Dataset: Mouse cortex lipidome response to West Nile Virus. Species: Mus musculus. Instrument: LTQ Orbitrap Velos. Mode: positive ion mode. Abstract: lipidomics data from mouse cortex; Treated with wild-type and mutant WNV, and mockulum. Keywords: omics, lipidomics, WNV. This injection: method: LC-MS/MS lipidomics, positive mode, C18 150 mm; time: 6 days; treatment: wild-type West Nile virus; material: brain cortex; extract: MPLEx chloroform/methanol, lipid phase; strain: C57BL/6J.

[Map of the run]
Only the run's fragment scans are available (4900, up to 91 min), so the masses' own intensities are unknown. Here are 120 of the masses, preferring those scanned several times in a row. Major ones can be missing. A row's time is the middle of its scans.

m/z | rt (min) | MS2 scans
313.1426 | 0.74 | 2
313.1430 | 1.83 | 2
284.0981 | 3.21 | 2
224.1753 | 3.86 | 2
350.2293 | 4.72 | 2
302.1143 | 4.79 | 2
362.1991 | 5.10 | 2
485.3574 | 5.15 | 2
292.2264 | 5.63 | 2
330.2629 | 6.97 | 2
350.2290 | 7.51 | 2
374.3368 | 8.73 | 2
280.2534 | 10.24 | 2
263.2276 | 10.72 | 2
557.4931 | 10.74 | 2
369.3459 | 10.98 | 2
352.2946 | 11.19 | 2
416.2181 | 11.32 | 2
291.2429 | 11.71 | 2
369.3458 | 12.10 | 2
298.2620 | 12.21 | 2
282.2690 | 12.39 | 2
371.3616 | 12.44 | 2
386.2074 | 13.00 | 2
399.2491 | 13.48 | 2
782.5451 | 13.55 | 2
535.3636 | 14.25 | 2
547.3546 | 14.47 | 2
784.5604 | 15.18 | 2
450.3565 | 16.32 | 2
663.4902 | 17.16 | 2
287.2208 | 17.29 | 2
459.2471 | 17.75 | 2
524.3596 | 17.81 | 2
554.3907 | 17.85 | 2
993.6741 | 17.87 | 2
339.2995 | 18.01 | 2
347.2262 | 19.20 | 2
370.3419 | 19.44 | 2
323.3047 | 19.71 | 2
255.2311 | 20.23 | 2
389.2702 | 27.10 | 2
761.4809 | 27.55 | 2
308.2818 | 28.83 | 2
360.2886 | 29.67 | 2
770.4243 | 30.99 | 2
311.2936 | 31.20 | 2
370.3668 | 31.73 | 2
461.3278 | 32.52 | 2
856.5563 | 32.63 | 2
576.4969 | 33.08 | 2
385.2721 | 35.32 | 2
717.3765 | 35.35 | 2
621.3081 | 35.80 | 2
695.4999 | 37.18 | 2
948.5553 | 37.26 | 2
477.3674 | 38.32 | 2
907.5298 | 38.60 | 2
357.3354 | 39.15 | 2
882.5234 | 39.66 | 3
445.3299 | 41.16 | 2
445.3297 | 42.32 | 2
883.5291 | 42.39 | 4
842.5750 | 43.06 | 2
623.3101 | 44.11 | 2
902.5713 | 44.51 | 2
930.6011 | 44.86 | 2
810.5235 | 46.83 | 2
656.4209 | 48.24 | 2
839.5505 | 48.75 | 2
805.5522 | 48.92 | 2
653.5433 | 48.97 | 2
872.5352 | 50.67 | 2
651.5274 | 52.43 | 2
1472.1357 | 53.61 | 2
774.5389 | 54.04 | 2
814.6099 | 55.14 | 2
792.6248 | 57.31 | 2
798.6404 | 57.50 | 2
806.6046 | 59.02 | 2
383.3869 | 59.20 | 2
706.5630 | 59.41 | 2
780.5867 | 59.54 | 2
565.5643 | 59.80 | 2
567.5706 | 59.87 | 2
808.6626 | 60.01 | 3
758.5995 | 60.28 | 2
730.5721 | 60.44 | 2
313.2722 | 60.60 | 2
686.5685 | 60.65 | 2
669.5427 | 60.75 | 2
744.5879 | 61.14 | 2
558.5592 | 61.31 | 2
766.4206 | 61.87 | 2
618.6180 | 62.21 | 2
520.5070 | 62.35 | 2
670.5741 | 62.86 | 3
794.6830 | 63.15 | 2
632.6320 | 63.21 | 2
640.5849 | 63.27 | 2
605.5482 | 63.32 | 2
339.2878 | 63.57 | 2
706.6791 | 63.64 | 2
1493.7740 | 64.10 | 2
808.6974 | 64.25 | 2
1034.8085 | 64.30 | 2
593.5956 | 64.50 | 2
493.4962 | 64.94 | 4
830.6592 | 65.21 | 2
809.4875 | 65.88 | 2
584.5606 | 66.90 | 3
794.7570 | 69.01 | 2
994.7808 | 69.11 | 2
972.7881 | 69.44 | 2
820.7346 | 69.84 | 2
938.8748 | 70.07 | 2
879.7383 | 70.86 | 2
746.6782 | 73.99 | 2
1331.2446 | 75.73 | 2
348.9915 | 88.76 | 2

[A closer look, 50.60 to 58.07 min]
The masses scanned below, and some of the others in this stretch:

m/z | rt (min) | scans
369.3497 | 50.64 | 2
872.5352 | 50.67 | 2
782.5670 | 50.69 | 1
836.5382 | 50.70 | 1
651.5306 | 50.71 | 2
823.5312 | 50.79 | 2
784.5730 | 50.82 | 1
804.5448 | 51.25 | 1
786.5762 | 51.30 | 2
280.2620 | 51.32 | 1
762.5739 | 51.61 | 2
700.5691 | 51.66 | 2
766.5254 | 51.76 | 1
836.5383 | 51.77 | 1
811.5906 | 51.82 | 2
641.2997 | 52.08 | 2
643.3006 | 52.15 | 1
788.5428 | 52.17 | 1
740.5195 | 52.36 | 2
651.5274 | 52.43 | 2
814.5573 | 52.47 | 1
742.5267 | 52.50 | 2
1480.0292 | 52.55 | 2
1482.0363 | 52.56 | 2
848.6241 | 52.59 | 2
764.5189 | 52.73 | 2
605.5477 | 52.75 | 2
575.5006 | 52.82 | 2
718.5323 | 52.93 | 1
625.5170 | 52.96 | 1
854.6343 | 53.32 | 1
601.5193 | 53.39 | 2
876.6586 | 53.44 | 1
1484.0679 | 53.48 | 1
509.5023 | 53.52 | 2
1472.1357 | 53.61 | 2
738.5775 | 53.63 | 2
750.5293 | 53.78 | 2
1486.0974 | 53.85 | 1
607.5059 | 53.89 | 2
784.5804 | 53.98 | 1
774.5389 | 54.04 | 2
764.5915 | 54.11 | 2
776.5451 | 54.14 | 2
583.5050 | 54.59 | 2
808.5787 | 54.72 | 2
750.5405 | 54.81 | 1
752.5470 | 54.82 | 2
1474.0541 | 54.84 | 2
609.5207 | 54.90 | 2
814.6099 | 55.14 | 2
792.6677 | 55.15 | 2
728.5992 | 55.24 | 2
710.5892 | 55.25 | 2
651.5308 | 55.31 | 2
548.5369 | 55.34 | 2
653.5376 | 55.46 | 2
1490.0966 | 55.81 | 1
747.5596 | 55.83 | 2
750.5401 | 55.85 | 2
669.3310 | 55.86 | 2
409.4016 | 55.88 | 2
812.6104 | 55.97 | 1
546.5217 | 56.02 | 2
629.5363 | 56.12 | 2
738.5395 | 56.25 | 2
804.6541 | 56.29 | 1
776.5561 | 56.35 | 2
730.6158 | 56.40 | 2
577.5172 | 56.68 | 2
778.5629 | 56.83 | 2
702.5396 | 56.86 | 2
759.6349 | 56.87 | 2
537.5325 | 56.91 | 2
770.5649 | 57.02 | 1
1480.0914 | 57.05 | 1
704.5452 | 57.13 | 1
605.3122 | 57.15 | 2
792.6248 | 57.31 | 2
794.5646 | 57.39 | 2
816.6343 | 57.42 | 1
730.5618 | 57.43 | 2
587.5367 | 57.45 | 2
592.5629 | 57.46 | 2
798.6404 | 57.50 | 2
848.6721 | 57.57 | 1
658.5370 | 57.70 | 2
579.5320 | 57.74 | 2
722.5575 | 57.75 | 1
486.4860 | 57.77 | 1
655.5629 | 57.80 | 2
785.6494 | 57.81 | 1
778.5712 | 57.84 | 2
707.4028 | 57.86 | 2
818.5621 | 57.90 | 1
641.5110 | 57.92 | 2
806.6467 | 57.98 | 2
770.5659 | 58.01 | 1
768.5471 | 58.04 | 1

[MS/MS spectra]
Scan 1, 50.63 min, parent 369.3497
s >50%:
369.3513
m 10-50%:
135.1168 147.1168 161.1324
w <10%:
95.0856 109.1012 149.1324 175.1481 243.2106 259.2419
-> Composition C27H45+; not identified further.
Peaks:
- m/z 95.0856 C7H11+
- m/z 109.1012 C8H13+
- m/z 135.1168 C10H15+
- m/z 147.1168 C11H15+
- m/z 149.1324 C11H17+
- m/z 161.1324 C12H17+
- m/z 175.1481 C13H19+
- m/z 243.2106 C18H27+
- m/z 259.2419 C19H31+
- m/z 369.3513 precursor

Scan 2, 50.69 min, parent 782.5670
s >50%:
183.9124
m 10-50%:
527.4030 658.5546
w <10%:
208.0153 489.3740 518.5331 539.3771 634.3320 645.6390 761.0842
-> Ion formula probably C44H81NO8P+. Some main peaks are unassigned, so the spectrum may be mixed.

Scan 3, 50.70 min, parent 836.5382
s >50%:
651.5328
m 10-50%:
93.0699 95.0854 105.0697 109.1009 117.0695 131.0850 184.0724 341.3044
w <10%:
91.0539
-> [M+H]+ of PS 40:6, C46H78NO10P (rule-based lipid annotation).
Peaks:
- m/z 91.0539 C7H7+
- m/z 93.0699 C7H9+
- m/z 95.0854 C7H11+
- m/z 105.0697 C8H9+
- m/z 109.1009 C8H13+
- m/z 117.0695 C9H9+
- m/z 131.0850 C10H11+
- m/z 341.3044 C21H41O3+

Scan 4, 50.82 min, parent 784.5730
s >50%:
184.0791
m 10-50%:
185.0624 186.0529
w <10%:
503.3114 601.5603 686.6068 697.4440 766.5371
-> Ion formula probably C44H81NO8P+. The selected precursor is its M+2 isotope peak.

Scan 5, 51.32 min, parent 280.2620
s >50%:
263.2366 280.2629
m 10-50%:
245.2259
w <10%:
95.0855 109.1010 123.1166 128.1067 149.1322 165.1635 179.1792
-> Composition C18H34NO+; not identified further. Class: Fatty Acyls.
Peaks:
- m/z 95.0855 C7H11+
- m/z 109.1010 C8H13+
- m/z 123.1166 C9H15+
- m/z 128.1067 C7H14NO+
- m/z 149.1322 C11H17+
- m/z 165.1635 C12H21+
- m/z 179.1792 C13H23+
- m/z 245.2259 C18H29+
- m/z 263.2366 C18H31O+
- m/z 280.2629 precursor

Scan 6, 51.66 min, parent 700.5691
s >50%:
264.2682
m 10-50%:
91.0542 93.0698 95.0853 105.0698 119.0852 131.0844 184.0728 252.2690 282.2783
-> The fragments point to hexosylceramide: HexCer 18:1;O2/16:0, C40H77NO8, [M+H]+.
Peaks:
- m/z 91.0542 C7H7+
- m/z 93.0698 C7H9+
- m/z 95.0853 C7H11+
- m/z 105.0698 C8H9+
- m/z 119.0852 C9H11+
- m/z 252.2690 C17H34N+
- m/z 264.2682 C18H34N+
- m/z 282.2783 C18H36NO+

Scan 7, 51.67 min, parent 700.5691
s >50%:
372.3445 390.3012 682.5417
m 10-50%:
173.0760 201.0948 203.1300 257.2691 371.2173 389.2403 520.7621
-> Composition C40H78NO8+; not identified further. This scan alone may not settle the call.

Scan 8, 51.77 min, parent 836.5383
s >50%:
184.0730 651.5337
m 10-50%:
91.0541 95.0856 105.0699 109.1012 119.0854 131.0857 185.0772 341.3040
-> [M+H]+ of PS 40:6, C46H78NO10P (rule-based lipid annotation).
Peaks:
- m/z 91.0541 C7H7+
- m/z 95.0856 C7H11+
- m/z 105.0699 C8H9+
- m/z 109.1012 C8H13+
- m/z 119.0854 C9H11+
- m/z 131.0857 C10H11+
- m/z 341.3040 C21H41O3+

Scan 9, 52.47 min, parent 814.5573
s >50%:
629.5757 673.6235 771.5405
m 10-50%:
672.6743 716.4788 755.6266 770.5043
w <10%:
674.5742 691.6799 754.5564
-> Ion formula probably C44H81NO10P+.
Peaks:
- m/z 716.4788 C42H69O7P+•
- m/z 771.5405 C42H78NO9P+•

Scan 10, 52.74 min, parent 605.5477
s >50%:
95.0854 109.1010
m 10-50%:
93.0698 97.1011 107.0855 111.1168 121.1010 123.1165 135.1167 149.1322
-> Likely formula C39H74O5 ([M+H-H2O]+, ion C39H73O4+). Class: Glycerolipids.
Peaks:
- m/z 93.0698 C7H9+
- m/z 95.0854 C7H11+
- m/z 97.1011 C7H13+
- m/z 107.0855 C8H11+
- m/z 109.1010 C8H13+
- m/z 111.1168 C8H15+
- m/z 121.1010 C9H13+
- m/z 123.1165 C9H15+
- m/z 135.1167 C10H15+
- m/z 149.1322 C11H17+

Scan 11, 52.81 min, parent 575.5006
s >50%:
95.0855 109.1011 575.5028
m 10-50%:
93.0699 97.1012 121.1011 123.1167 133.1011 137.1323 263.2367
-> Ion formula probably C37H67O4+.
Peaks:
- m/z 93.0699 C7H9+
- m/z 95.0855 C7H11+
- m/z 97.1012 C7H13+
- m/z 109.1011 C8H13+
- m/z 121.1011 C9H13+
- m/z 123.1167 C9H15+
- m/z 133.1011 C10H13+
- m/z 137.1323 C10H17+
- m/z 263.2367 C18H31O+
- m/z 575.5028 precursor

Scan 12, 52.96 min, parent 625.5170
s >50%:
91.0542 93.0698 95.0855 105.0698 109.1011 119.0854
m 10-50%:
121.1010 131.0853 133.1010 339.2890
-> Likely formula C41H70O5 ([M+H-H2O]+, ion C41H69O4+).
Peaks:
- m/z 91.0542 C7H7+
- m/z 93.0698 C7H9+
- m/z 95.0855 C7H11+
- m/z 105.0698 C8H9+
- m/z 109.1011 C8H13+
- m/z 119.0854 C9H11+
- m/z 121.1010 C9H13+
- m/z 131.0853 C10H11+
- m/z 133.1010 C10H13+
- m/z 339.2890 C21H39O3+

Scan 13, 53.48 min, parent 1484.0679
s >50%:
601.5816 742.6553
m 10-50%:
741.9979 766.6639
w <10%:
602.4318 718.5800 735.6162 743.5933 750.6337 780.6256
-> Ion formula probably C82H153N2O16P2+. Another ion of the same compound would help confirm this. Some main peaks are unassigned, so the spectrum may be mixed.

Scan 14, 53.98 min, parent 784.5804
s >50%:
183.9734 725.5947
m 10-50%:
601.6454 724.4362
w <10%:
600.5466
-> Ion formula probably C44H83NO8P+. This scan alone may not settle the call. Some main peaks are unassigned, so the spectrum may be mixed.

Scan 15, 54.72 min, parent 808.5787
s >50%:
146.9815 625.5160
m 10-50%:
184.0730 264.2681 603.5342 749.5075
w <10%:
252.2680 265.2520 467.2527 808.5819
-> A weak lead: PC 36:2, C44H84NO8P, [M+Na]+. This scan alone may not settle the call.
Peaks:
- m/z 146.9815 C2H5NaO4P+
- m/z 252.2680 C17H34N+
- m/z 264.2681 C18H34N+
- m/z 265.2520 C18H33O+
- m/z 467.2527 C23H41NaO6P+
- m/z 749.5075 C41H75NaO8P+
- m/z 808.5819 precursor

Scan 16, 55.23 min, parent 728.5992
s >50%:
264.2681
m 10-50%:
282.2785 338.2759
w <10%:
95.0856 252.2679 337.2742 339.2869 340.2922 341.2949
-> Level 3: HexCer 18:1;O2/18:0 | C42H81NO8 | [M+H]+.
Peaks:
- m/z 95.0856 C7H11+
- m/z 252.2679 C17H34N+
- m/z 264.2681 C18H34N+
- m/z 282.2785 C18H36NO+
- m/z 337.2742 C21H37O3+

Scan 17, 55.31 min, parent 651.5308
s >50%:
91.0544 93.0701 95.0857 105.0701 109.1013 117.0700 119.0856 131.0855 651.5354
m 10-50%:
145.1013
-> Likely formula C43H72O5 ([M+H-H2O]+, ion C43H71O4+).
Peaks:
- m/z 91.0544 C7H7+
- m/z 93.0701 C7H9+
- m/z 95.0857 C7H11+
- m/z 105.0701 C8H9+
- m/z 109.1013 C8H13+
- m/z 117.0700 C9H9+
- m/z 119.0856 C9H11+
- m/z 131.0855 C10H11+
- m/z 145.1013 C11H13+
- m/z 651.5354 precursor

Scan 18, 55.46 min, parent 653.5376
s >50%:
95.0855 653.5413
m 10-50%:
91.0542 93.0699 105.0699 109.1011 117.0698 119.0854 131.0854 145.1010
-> Low-mass fragments fit 145.1010 C11H13+, 131.0854 C10H11+, 119.0854 C9H11+, 117.0698 C9H9+, 109.1011 C8H13+, 105.0699 C8H9+, 95.0855 C7H11+, 93.0699 C7H9+, 91.0542 C7H7+. Commonly read as 91.0542 (benzyl or tropylium), though other structures fit.

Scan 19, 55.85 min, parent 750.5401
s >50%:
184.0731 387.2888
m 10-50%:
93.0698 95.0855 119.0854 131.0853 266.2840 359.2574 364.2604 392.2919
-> Composition C43H77NO7P+; not identified further.
Peaks:
- m/z 93.0698 C7H9+
- m/z 95.0855 C7H11+
- m/z 119.0854 C9H11+
- m/z 131.0853 C10H11+
- m/z 184.0731 C5H15NO4P+
- m/z 266.2840 C18H36N+
- m/z 359.2574 C23H35O3+
- m/z 364.2604 C18H39NO4P+
- m/z 387.2888 C25H39O3+
- m/z 392.2919 C20H43NO4P+

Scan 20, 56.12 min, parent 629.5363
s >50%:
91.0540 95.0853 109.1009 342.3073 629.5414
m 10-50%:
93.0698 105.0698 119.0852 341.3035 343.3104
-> Low-mass fragments fit 119.0852 C9H11+, 109.1009 C8H13+, 105.0698 C8H9+, 95.0853 C7H11+, 93.0698 C7H9+, 91.0540 C7H7+. Commonly read as 91.0540 (benzyl or tropylium), though other structures fit.

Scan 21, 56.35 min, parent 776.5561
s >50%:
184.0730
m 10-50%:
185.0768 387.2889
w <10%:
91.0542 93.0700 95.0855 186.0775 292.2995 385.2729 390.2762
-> Composition C45H79NO7P+; not identified further. Class: Glycerophospholipids.
Peaks:
- m/z 184.0730 C5H15NO4P+
- m/z 292.2995 C20H38N+
- m/z 387.2889 C25H39O3+
- m/z 390.2762 C20H41NO4P+

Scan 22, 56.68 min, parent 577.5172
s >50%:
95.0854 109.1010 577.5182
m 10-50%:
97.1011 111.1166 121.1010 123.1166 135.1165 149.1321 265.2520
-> Composition C37H69O4+; not identified further.
Peaks:
- m/z 95.0854 C7H11+
- m/z 97.1011 C7H13+
- m/z 109.1010 C8H13+
- m/z 111.1166 C8H15+
- m/z 121.1010 C9H13+
- m/z 123.1166 C9H15+
- m/z 135.1165 C10H15+
- m/z 149.1321 C11H17+
- m/z 265.2520 C18H33O+
- m/z 577.5182 precursor

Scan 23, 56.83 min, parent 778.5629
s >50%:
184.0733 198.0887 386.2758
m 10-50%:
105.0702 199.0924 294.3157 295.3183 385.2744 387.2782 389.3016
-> Low-mass fragments fit 105.0702 C8H9+.

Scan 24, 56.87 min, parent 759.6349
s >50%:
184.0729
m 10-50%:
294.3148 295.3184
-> Likely formula C43H87N2O6P ([M+H]+, ion C43H88N2O6P+). Class: Sphingolipids.
Peaks:
- m/z 184.0729 C5H15NO4P+
- m/z 294.3148 C20H40N+

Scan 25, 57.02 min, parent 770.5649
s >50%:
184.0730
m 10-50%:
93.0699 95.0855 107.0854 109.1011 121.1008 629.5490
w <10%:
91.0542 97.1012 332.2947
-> Ion formula probably C43H81NO8P+. This scan alone may not settle the call.
Peaks:
- m/z 91.0542 C7H7+
- m/z 93.0699 C7H9+
- m/z 95.0855 C7H11+
- m/z 97.1012 C7H13+
- m/z 107.0854 C8H11+
- m/z 109.1011 C8H13+
- m/z 121.1008 C9H13+
- m/z 184.0730 C5H15NO4P+
- m/z 332.2947 C22H38NO+
- m/z 629.5490 C41H73O4+

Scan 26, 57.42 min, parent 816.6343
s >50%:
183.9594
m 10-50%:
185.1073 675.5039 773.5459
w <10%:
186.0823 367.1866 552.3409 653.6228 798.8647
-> Ion formula probably C46H89NO8P+. The selected precursor is its M+2 isotope peak.

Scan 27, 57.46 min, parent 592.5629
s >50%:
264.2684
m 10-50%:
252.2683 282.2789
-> [M+H]+ of Cer 18:1;O2/20:1, C38H73NO3 (rule-based lipid annotation).
Peaks:
- m/z 252.2683 C17H34N+
- m/z 264.2684 C18H34N+
- m/z 282.2789 C18H36NO+

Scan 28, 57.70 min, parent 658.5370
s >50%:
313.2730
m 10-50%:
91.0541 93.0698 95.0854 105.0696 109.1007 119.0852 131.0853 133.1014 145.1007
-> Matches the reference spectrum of DG 16:0_22:6: C41H68O5, ion [M+NH4]+.
Peaks:
- m/z 91.0541 C7H7+
- m/z 93.0698 C7H9+
- m/z 95.0854 C7H11+
- m/z 105.0696 C8H9+
- m/z 109.1007 C8H13+
- m/z 119.0852 C9H11+
- m/z 131.0853 C10H11+
- m/z 133.1014 C10H13+
- m/z 145.1007 C11H13+
- m/z 313.2730 C19H37O3+

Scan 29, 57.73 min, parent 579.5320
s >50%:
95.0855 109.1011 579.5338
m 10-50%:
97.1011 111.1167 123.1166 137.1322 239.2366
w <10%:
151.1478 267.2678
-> Composition C37H71O4+; not identified further. Class: Glycerolipids.
Peaks:
- m/z 95.0855 C7H11+
- m/z 97.1011 C7H13+
- m/z 109.1011 C8H13+
- m/z 111.1167 C8H15+
- m/z 123.1166 C9H15+
- m/z 137.1322 C10H17+
- m/z 151.1478 C11H19+
- m/z 239.2366 C16H31O+
- m/z 267.2678 C18H35O+
- m/z 579.5338 precursor

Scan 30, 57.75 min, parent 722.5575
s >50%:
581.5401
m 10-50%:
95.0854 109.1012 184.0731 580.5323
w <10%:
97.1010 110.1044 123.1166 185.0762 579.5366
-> Ion formula probably C39H79NO8P+. The selected precursor is its M+2 isotope peak.

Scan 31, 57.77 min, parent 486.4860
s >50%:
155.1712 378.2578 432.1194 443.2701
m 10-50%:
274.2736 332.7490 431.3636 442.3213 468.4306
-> Ion formula probably C30H64NO3+. Some main peaks are unassigned, so the spectrum may be mixed.

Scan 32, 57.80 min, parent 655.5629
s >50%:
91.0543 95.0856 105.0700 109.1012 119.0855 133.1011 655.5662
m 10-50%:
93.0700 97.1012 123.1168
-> Likely formula C43H76O5 ([M+H-H2O]+, ion C43H75O4+).
Peaks:
- m/z 91.0543 C7H7+
- m/z 93.0700 C7H9+
- m/z 95.0856 C7H11+
- m/z 97.1012 C7H13+
- m/z 105.0700 C8H9+
- m/z 109.1012 C8H13+
- m/z 119.0855 C9H11+
- m/z 123.1168 C9H15+
- m/z 133.1011 C10H13+
- m/z 655.5662 precursor

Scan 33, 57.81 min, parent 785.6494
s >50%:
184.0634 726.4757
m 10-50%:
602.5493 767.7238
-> Probably SM 40:2;O2, C45H89N2O6P, as [M+H]+.
Peaks:
- m/z 184.0634 C11H8N2O+•
- m/z 602.5493 C39H72NO3+

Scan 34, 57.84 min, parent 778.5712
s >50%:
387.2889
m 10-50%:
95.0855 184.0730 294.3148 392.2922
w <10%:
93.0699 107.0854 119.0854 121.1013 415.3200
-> Composition C45H81NO7P+; not identified further.
Peaks:
- m/z 93.0699 C7H9+
- m/z 95.0855 C7H11+
- m/z 107.0854 C8H11+
- m/z 119.0854 C9H11+
- m/z 121.1013 C9H13+
- m/z 184.0730 C5H15NO4P+
- m/z 294.3148 C20H40N+
- m/z 387.2889 C25H39O3+
- m/z 392.2922 C20H43NO4P+
- m/z 415.3200 C27H43O3+

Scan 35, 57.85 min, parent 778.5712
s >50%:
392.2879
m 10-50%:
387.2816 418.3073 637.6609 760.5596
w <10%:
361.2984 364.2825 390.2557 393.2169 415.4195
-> Ion formula probably C45H81NO7P+. Some main peaks are unassigned, so the spectrum may be mixed.

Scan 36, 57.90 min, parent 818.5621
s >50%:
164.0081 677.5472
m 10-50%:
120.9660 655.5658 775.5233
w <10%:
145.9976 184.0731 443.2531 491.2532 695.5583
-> Composition C45H82NNaO8P+; not identified further.
Peaks:
- m/z 145.9976 C2H6NNaO3P+
- m/z 164.0081 C2H8NNaO4P+
- m/z 443.2531 C21H41NaO6P+
- m/z 491.2532 C25H41NaO6P+
- m/z 677.5472 C43H74NaO4+
- m/z 775.5233 C43H77NaO8P+

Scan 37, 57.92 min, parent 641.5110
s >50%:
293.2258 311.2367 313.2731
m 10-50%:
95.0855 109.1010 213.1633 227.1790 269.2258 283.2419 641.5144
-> Ion formula probably C41H69O5+.
Peaks:
- m/z 95.0855 C7H11+
- m/z 109.1010 C8H13+
- m/z 213.1633 C16H21+
- m/z 227.1790 C17H23+
- m/z 269.2258 C20H29+
- m/z 283.2419 C21H31+
- m/z 293.2258 C22H29+
- m/z 311.2367 C22H31O+
- m/z 313.2731 C19H37O3+
- m/z 641.5144 precursor

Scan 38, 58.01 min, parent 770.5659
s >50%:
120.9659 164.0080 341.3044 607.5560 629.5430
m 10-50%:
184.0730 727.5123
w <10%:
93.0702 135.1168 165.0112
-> Composition C43H81NO8P+; not identified further. Class: Glycerophospholipids.
Peaks:
- m/z 93.0702 C7H9+
- m/z 135.1168 C10H15+
- m/z 184.0730 C5H15NO4P+
- m/z 341.3044 C21H41O3+
- m/z 727.5123 C40H74NO8P+•

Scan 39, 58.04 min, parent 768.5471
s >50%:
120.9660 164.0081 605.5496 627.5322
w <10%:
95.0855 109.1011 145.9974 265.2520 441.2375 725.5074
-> Lipid PE 36:1 (C41H80NO8P, [M+Na]+); chains and positions are not fixed.
Peaks:
- m/z 95.0855 C7H11+
- m/z 109.1011 C8H13+
- m/z 145.9974 C2H6NNaO3P+
- m/z 164.0081 C2H8NNaO4P+
- m/z 265.2520 C18H33O+
- m/z 441.2375 C21H39NaO6P+
- m/z 627.5322 C39H72NaO4+
- m/z 725.5074 C39H75NaO8P+

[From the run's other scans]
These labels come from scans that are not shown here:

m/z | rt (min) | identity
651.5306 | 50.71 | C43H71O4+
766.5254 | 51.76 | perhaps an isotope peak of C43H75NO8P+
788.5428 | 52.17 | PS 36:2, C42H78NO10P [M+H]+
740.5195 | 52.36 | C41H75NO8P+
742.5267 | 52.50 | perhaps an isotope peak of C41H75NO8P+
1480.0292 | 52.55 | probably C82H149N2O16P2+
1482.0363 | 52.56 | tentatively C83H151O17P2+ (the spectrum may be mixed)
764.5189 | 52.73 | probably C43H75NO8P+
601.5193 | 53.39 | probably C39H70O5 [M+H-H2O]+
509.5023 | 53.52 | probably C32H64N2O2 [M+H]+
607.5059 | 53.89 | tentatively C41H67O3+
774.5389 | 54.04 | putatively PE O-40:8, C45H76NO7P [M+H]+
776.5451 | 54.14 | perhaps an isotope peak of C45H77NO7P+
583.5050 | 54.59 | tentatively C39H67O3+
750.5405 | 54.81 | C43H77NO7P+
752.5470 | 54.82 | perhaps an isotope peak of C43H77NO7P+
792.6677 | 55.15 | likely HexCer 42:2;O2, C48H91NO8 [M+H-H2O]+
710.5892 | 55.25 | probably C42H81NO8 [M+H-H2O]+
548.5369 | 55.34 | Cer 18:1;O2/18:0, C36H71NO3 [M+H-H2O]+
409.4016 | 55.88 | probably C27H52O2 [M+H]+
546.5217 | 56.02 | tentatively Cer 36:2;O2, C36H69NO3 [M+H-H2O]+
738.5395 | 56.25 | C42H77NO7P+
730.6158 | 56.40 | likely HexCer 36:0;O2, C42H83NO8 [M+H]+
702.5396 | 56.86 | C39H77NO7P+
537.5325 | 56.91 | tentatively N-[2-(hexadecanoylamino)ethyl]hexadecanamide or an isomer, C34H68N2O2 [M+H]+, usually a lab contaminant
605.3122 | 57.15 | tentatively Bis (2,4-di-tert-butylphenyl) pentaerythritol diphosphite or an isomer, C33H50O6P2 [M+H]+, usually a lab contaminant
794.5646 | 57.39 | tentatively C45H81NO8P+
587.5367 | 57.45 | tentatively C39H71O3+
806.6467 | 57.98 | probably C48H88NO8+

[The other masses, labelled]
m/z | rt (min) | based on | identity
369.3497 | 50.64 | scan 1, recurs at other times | C27H45+ (perhaps background, or a peak's tail)
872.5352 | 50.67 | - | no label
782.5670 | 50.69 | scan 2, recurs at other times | tentatively C44H81NO8P+ (the spectrum may be mixed) (perhaps background, or a peak's tail)
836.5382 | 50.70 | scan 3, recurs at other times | PS 40:6, C46H78NO10P [M+H]+ (perhaps background, or a peak's tail)
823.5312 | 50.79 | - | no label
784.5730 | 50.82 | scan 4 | perhaps an isotope peak of C44H81NO8P+
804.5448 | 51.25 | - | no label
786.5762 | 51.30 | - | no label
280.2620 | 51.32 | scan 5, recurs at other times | C18H34NO+ (perhaps background, or a peak's tail)
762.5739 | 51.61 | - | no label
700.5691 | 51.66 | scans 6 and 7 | HexCer 18:1;O2/16:0, C40H77NO8 [M+H]+
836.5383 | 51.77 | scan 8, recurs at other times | PS 40:6, C46H78NO10P [M+H]+ (perhaps background, or a peak's tail)
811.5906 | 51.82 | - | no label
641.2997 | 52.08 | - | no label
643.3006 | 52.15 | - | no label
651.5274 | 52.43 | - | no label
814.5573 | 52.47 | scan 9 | tentatively C44H81NO10P+
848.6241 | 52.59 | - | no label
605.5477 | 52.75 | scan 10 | probably C39H74O5 [M+H-H2O]+
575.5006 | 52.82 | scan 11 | tentatively C37H67O4+
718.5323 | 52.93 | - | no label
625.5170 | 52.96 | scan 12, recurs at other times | probably C41H70O5 [M+H-H2O]+ (perhaps background, or a peak's tail)
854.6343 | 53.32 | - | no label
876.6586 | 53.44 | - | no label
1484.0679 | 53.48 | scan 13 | tentatively C82H153N2O16P2+ (the spectrum may be mixed)
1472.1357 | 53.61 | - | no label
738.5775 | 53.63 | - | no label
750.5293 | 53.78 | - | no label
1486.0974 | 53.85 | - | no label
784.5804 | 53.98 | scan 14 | tentatively C44H83NO8P+ (the spectrum may be mixed)
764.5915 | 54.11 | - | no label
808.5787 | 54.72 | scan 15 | tentatively PC 36:2, C44H84NO8P [M+Na]+
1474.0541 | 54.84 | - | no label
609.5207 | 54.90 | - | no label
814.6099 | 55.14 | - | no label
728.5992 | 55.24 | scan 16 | HexCer 18:1;O2/18:0, C42H81NO8 [M+H]+
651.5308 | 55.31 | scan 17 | probably C43H72O5 [M+H-H2O]+
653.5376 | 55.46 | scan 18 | no label
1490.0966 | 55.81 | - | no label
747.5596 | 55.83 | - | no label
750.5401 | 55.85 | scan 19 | C43H77NO7P+
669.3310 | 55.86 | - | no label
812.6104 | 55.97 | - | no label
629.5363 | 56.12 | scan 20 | no label
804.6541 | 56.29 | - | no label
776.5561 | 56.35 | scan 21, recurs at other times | C45H79NO7P+ (perhaps background, or a peak's tail)
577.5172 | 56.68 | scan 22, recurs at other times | C37H69O4+ (perhaps background, or a peak's tail)
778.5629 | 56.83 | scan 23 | no label
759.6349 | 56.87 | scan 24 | probably C43H87N2O6P [M+H]+
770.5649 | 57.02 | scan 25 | tentatively C43H81NO8P+
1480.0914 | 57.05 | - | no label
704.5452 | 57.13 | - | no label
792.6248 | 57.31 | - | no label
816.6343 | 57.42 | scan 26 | perhaps an isotope peak of C46H89NO8P+
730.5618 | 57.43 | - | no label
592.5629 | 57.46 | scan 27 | Cer 18:1;O2/20:1, C38H73NO3 [M+H]+
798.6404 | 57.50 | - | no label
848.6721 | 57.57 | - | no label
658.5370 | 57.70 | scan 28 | putatively DG 16:0_22:6, C41H68O5 [M+NH4]+
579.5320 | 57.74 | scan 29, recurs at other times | C37H71O4+ (perhaps background, or a peak's tail)
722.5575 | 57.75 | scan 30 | perhaps an isotope peak of C39H79NO8P+
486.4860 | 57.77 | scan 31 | tentatively C30H64NO3+ (the spectrum may be mixed)
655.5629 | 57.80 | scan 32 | probably C43H76O5 [M+H-H2O]+
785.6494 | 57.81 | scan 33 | likely SM 40:2;O2, C45H89N2O6P [M+H]+
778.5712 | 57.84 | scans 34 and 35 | C45H81NO7P+
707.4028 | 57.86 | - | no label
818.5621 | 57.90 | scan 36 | C45H82NNaO8P+
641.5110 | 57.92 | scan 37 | tentatively C41H69O5+
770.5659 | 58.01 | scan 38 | C43H81NO8P+
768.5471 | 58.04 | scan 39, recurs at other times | PE 36:1, C41H80NO8P [M+Na]+ (perhaps background, or a peak's tail)